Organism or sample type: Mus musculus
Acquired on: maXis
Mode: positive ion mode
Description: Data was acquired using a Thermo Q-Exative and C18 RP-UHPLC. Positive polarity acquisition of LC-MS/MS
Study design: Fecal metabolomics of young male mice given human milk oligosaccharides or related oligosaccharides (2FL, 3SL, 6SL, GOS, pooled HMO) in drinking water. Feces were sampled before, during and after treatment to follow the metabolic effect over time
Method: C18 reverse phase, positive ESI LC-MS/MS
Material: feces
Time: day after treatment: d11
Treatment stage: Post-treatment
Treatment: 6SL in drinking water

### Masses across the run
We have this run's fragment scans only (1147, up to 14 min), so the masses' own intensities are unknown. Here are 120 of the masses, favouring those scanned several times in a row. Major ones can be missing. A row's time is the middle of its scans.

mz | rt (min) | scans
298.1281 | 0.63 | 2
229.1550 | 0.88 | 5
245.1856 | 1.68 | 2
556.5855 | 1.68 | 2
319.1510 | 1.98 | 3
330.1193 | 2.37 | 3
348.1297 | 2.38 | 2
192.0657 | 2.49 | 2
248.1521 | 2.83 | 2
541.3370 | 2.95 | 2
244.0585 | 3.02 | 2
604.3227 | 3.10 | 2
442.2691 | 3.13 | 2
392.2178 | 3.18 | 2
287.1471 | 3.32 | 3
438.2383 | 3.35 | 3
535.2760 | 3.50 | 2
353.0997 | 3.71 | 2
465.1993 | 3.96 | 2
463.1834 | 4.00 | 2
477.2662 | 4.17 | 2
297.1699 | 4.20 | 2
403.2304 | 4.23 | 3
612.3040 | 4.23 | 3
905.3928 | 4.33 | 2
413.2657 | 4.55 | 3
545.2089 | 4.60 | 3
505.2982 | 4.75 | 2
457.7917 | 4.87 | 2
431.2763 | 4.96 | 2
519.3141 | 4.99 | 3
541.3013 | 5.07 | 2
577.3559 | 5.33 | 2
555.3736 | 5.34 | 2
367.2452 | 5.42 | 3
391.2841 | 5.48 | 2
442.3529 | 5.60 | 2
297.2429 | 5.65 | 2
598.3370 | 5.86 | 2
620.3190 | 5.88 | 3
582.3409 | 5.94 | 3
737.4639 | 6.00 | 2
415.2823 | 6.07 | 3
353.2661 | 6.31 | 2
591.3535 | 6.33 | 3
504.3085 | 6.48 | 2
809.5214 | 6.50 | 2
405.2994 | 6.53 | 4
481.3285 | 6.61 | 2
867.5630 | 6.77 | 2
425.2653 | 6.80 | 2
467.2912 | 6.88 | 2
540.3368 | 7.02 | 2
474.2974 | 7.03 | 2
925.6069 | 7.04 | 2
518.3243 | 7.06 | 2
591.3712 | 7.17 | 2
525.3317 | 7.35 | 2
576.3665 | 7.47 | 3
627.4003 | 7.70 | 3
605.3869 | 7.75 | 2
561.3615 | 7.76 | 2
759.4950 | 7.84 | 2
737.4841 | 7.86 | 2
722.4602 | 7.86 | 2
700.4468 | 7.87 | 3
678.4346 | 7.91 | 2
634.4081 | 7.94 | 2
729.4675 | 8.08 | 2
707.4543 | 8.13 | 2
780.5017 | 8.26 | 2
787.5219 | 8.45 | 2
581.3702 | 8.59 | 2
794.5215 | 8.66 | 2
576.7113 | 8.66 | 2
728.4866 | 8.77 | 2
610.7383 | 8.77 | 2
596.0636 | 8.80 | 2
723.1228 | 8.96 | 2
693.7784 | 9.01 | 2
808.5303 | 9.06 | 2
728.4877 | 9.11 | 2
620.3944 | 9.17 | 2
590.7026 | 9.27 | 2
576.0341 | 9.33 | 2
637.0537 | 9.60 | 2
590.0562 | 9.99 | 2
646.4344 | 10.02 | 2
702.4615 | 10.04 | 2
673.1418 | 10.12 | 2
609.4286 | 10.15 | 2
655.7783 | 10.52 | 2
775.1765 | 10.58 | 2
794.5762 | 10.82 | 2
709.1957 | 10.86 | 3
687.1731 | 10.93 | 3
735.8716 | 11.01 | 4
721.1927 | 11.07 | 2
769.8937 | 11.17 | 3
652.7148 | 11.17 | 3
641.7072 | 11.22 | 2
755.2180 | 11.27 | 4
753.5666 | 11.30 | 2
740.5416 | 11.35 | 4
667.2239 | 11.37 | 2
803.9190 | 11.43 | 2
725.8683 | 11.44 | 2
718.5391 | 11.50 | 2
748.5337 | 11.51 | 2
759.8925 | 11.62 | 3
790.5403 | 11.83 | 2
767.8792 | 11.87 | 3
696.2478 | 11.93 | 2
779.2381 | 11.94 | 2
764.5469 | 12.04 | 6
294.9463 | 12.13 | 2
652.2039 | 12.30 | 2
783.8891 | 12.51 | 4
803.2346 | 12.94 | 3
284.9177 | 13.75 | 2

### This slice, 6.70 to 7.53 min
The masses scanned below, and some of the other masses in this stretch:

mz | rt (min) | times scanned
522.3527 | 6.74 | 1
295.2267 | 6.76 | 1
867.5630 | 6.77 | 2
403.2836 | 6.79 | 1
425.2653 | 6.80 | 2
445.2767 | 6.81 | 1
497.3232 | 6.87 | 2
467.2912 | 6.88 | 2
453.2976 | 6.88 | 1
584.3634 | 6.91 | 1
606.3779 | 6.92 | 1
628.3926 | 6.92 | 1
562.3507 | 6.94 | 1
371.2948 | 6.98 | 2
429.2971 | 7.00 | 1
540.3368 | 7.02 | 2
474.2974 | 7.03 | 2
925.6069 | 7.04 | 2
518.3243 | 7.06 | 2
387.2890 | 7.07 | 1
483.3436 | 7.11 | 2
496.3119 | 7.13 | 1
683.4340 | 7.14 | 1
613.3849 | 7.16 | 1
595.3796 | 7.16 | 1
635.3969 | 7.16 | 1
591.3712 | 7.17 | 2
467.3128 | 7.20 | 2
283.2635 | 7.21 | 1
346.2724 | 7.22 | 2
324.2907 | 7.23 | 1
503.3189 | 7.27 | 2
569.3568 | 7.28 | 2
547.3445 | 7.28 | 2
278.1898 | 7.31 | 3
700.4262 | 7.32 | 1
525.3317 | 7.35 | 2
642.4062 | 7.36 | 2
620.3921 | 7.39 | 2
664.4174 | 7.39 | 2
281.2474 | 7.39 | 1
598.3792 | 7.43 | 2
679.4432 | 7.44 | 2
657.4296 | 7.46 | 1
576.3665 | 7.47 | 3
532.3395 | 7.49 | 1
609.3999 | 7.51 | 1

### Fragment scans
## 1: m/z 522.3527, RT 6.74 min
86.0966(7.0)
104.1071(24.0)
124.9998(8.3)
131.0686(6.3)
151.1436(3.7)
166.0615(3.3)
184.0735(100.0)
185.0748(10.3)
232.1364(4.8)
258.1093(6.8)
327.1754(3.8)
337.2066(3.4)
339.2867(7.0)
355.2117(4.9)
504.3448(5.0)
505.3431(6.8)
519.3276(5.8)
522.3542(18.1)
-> [M+H]+ of LPC 18:1, C26H52NO7P (rule-based lipid annotation).
Peak formulas, by exact mass: 522.3542 C26H53NO7P+ precursor; 504.3448 C26H51NO6P+ (H2O lost); 258.1093 C8H21NO6P+; 184.0735 C5H15NO4P+; 124.9998 C2H6O4P+; 104.1071 C5H14NO+; 86.0966 C5H12N+

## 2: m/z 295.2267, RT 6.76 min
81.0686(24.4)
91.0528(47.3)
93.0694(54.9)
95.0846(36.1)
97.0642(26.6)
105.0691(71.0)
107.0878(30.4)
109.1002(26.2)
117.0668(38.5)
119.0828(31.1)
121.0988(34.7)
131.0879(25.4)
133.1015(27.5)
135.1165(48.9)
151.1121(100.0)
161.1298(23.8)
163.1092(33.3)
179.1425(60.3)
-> Likely formula C18H30O3 ([M+H]+, ion C18H31O3+).

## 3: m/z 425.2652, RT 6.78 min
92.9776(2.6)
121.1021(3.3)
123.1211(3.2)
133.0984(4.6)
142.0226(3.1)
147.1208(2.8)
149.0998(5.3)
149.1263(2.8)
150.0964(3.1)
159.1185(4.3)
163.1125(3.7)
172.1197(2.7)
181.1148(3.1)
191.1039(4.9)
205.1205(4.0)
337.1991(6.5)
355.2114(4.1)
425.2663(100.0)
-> Tentative composition C25H38NaO4+. This scan alone may not settle the call.

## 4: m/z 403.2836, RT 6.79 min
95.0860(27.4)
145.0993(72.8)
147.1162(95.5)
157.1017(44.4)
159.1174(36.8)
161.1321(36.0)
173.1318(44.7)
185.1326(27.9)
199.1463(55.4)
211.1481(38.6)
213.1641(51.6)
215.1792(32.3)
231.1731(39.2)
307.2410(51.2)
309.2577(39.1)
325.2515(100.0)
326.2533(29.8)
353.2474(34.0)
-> The ion is C25H39O4+. Likely class: Steroids and steroid derivatives.
Peak formulas, by exact mass: 353.2474 C24H33O2+; 325.2515 C23H33O+ (C2H6O3 lost); 309.2577 C23H33+ (C2H6O4 lost); 307.2410 C23H31+; 231.1731 C16H23O+; 215.1792 C16H23+; 213.1641 C16H21+; 211.1481 C16H19+; 185.1326 C14H17+; 173.1318 C13H17+; 161.1321 C12H17+; 159.1174 C12H15+; 157.1017 C12H13+; 147.1162 C11H15+; 95.0860 C7H11+

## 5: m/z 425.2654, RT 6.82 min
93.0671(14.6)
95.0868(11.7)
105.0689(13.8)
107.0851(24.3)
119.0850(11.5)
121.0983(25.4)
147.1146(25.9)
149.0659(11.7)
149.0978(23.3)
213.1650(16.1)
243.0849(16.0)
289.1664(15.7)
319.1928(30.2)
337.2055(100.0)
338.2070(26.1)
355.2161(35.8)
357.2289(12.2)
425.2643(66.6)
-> Tentative composition C25H38NaO4+. This scan alone may not settle the call. Some main peaks are unassigned, so the spectrum may be mixed.

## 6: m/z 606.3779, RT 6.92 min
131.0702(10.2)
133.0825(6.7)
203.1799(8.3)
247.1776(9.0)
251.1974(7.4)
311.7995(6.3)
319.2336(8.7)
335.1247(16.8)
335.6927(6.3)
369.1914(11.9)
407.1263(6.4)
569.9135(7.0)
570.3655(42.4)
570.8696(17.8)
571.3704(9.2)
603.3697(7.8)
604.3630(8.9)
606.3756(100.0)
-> No confident formula. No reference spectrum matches.

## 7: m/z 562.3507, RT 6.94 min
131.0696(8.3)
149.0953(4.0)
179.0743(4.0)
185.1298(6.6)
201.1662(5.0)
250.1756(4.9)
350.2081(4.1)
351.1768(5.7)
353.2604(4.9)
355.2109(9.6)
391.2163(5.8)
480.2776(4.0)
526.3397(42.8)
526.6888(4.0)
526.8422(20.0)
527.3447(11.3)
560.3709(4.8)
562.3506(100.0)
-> Tentative composition C28H53NO8P+.

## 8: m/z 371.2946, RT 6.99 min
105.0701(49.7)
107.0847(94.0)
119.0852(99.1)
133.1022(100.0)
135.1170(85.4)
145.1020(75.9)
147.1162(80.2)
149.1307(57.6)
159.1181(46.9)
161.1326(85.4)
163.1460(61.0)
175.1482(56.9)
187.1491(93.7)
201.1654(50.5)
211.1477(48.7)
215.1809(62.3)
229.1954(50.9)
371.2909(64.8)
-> By mass alone: 161.1326 C12H17+, 147.1162 C11H15+, 135.1170 C10H15+, 119.0852 C9H11+, 107.0847 C8H11+, 105.0701 C8H9+. No confident formula. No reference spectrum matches.

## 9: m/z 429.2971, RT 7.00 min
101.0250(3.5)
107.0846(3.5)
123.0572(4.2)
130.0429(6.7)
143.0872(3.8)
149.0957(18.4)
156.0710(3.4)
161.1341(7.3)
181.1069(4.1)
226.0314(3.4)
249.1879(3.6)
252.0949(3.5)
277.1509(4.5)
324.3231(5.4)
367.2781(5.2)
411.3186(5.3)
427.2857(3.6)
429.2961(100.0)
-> By mass alone: 107.0846 C8H11+. No confident formula. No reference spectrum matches.

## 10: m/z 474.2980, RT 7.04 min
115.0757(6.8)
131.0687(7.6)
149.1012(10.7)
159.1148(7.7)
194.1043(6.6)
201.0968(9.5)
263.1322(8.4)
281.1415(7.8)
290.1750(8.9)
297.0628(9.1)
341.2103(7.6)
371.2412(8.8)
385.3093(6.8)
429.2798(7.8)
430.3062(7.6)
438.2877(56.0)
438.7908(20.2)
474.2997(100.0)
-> Precursor loses CO2 to 430.3062. By mass alone: 115.0757 C6H11O2+. No confident formula. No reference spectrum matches.

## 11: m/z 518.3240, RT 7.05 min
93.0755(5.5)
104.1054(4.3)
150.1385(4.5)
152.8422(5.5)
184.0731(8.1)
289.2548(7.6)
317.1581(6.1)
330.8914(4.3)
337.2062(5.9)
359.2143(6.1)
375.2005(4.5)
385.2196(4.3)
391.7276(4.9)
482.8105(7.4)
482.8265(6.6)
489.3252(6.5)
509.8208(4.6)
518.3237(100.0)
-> LPC 18:3, C26H48NO7P, [M+H]+; lysophosphatidylcholine by its class-specific fragments.
Peak formulas, by exact mass: 518.3237 C26H49NO7P+ precursor; 184.0731 C5H15NO4P+

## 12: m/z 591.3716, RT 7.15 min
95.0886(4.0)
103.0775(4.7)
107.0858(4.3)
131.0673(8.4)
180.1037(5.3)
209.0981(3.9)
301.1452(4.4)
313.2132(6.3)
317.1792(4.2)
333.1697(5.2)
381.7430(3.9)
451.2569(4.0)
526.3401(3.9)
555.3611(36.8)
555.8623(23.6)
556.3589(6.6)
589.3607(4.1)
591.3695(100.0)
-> By mass alone: 107.0858 C8H11+. No confident formula. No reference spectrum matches.

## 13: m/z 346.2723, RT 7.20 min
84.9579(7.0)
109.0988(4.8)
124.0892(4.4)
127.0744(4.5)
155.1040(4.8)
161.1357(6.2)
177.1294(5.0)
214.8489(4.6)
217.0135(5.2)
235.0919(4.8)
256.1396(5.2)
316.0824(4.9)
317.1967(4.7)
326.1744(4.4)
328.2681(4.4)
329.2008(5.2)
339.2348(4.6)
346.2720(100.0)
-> Tentative composition C20H37NNaO2+. This scan alone may not settle the call.

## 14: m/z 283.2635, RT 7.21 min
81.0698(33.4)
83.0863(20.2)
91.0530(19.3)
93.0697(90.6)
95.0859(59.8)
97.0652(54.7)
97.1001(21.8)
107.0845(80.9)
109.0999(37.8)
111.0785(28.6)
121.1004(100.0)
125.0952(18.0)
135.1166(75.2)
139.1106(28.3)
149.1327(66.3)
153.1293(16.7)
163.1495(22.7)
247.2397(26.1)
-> The ion is C18H35O2+.
Peak formulas, by exact mass: 149.1327 C11H17+; 139.1106 C9H15O+; 135.1166 C10H15+; 125.0952 C8H13O+; 121.1004 C9H13+; 107.0845 C8H11+; 97.1001 C7H13+; 97.0652 C6H9O+; 95.0859 C7H11+; 93.0697 C7H9+; 83.0863 C6H11+; 81.0698 C6H9+

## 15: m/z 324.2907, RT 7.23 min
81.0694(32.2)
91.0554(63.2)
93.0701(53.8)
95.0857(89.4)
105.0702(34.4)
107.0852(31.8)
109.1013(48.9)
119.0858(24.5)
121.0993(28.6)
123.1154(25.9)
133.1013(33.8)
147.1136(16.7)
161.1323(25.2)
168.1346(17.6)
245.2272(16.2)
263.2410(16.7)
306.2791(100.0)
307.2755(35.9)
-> Likely formula C20H37NO2 ([M+H]+, ion C20H38NO2+).
Peak formulas, by exact mass: 306.2791 C20H36NO+ (H2O lost); 245.2272 C18H29+; 161.1323 C12H17+; 133.1013 C10H13+; 119.0858 C9H11+; 109.1013 C8H13+; 107.0852 C8H11+; 105.0702 C8H9+; 95.0857 C7H11+; 93.0701 C7H9+; 81.0694 C6H9+

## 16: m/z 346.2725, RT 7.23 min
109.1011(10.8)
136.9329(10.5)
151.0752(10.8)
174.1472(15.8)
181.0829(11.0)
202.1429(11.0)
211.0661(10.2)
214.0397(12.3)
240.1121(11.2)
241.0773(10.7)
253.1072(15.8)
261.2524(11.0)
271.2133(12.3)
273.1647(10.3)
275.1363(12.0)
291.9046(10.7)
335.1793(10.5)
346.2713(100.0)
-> Appears at about the same time as scan 15, and the two masses fit one molecule, C20H37NO2, as [M+H]+ there and [M+Na]+ here. So this ion is probably C20H37NNaO2+.

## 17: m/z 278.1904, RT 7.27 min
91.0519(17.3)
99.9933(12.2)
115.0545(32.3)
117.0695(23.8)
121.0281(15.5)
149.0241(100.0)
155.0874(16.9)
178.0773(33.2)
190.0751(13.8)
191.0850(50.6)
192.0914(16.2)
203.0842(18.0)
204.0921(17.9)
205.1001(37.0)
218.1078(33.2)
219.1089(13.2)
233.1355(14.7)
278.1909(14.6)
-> The ion is C20H24N+. Some main peaks are unassigned, so the spectrum may be mixed.

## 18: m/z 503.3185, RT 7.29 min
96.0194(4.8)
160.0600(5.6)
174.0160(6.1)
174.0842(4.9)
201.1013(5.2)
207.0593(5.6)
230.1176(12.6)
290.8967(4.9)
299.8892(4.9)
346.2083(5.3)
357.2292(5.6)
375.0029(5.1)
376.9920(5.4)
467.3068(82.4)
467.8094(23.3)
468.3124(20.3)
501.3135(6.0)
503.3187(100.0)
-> No confident formula. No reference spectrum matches.

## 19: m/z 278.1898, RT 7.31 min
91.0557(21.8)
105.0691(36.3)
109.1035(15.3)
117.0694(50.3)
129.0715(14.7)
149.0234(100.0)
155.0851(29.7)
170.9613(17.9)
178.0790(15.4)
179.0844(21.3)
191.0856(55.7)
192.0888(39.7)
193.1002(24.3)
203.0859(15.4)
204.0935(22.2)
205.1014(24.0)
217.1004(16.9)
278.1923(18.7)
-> The ion is C20H24N+. Some main peaks are unassigned, so the spectrum may be mixed.

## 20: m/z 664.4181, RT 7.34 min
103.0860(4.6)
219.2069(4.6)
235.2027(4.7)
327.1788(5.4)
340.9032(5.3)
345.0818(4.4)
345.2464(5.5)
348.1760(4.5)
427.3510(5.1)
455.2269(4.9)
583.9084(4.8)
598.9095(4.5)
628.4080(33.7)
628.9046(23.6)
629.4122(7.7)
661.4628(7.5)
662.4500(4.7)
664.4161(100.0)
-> By mass alone: 103.0860 C4H11N2O+. No confident formula. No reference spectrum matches.

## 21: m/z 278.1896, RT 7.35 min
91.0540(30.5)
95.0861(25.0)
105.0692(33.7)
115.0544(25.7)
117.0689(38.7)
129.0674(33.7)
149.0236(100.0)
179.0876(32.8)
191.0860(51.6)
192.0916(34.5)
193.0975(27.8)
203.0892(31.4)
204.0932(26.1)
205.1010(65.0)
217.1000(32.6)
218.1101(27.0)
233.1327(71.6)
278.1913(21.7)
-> The ion is C20H24N+. Some main peaks are unassigned, so the spectrum may be mixed.

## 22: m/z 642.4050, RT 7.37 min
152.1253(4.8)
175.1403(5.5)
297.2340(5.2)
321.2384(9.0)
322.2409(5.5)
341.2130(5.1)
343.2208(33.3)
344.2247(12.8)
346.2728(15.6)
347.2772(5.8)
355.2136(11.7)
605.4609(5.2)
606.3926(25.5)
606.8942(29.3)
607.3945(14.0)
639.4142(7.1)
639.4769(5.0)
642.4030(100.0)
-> No confident formula. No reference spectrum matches.

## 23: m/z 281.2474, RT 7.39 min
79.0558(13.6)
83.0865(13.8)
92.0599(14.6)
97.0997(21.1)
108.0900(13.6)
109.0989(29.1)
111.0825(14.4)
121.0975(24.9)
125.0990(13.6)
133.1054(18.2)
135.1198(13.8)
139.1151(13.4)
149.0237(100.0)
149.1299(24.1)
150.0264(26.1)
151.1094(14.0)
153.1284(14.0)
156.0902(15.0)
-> Tentative composition C18H33O2+. Some main peaks are unassigned, so the spectrum may be mixed.

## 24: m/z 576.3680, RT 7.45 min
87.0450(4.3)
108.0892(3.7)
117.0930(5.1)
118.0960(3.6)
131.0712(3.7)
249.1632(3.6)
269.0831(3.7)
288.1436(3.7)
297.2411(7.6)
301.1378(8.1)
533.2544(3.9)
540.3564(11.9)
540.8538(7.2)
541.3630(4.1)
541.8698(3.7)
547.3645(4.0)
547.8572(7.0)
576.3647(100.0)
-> By mass alone: 87.0450 C4H7O2+. No confident formula. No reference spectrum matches.

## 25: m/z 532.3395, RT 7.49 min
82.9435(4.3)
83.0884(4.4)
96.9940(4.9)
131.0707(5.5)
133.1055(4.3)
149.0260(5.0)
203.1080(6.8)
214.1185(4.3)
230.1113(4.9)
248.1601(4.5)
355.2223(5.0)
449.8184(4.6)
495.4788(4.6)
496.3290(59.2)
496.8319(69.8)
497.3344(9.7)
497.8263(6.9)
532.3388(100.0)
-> By mass alone: 131.0707 C6H11O3+. No confident formula. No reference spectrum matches.

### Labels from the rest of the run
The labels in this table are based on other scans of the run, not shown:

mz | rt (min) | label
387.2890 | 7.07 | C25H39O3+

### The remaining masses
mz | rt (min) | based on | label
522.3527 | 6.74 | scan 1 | LPC 18:1, C26H52NO7P [M+H]+
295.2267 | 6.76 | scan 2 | probably C18H30O3 [M+H]+
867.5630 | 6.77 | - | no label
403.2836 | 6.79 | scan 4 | C25H39O4+
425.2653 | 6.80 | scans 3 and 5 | tentatively C25H38NaO4+
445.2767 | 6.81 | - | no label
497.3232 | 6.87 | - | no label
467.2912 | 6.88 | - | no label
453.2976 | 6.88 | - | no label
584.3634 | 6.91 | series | likely an ethoxylated polymer, one of a series with steps of C2H4O
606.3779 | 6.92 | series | likely an ethoxylated polymer, one of a series with steps of C2H4O
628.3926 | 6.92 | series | likely an ethoxylated polymer, one of a series with steps of C2H4O
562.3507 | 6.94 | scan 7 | tentatively C28H53NO8P+, in a PEG-type series, so probably a contaminant
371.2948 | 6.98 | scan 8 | no label
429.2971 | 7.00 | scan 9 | no label
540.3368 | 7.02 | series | likely an ethoxylated polymer, one of a series with steps of C2H4O
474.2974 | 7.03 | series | likely an ethoxylated polymer, one of a series with steps of C2H4O
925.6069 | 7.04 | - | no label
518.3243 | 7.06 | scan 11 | LPC 18:3, C26H48NO7P [M+H]+, though it lies in a PEG-type series
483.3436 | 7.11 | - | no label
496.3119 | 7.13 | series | likely an ethoxylated polymer, one of a series with steps of C2H4O
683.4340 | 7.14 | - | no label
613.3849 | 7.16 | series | likely an ethoxylated polymer, one of a series with steps of C2H4O
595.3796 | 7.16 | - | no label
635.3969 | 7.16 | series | likely an ethoxylated polymer, one of a series with steps of C2H4O
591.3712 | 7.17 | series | likely an ethoxylated polymer, one of a series with steps of C2H4O
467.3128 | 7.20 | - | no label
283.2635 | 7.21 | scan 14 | C18H35O2+
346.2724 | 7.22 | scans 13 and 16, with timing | probably [M+Na]+ of the molecule that gives 324.2907 (C20H37NO2)
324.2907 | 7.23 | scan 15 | probably C20H37NO2 [M+H]+
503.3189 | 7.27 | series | likely an ethoxylated polymer, one of a series with steps of C2H4O
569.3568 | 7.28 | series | likely an ethoxylated polymer, one of a series with steps of C2H4O
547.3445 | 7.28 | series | likely an ethoxylated polymer, one of a series with steps of C2H4O
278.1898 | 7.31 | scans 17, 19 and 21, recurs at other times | probably C20H24N+ (the spectrum may be mixed) (perhaps background, or a peak's tail)
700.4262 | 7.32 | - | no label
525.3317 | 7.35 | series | likely an ethoxylated polymer, one of a series with steps of C2H4O
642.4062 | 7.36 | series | likely an ethoxylated polymer, one of a series with steps of C2H4O
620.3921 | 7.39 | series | likely an ethoxylated polymer, one of a series with steps of C2H4O
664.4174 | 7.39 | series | likely an ethoxylated polymer, one of a series with steps of C2H4O
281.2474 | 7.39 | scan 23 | tentatively C18H33O2+ (the spectrum may be mixed)
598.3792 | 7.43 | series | likely an ethoxylated polymer, one of a series with steps of C2H4O
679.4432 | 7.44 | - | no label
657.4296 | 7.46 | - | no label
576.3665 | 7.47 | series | likely an ethoxylated polymer, one of a series with steps of C2H4O
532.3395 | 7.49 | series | likely an ethoxylated polymer, one of a series with steps of C2H4O
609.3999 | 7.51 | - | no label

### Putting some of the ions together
- At 7.23 min, 2 masses probably come from one molecule, C20H37NO2: 324.2907 [M+H]+ and 346.2724 [M+Na]+.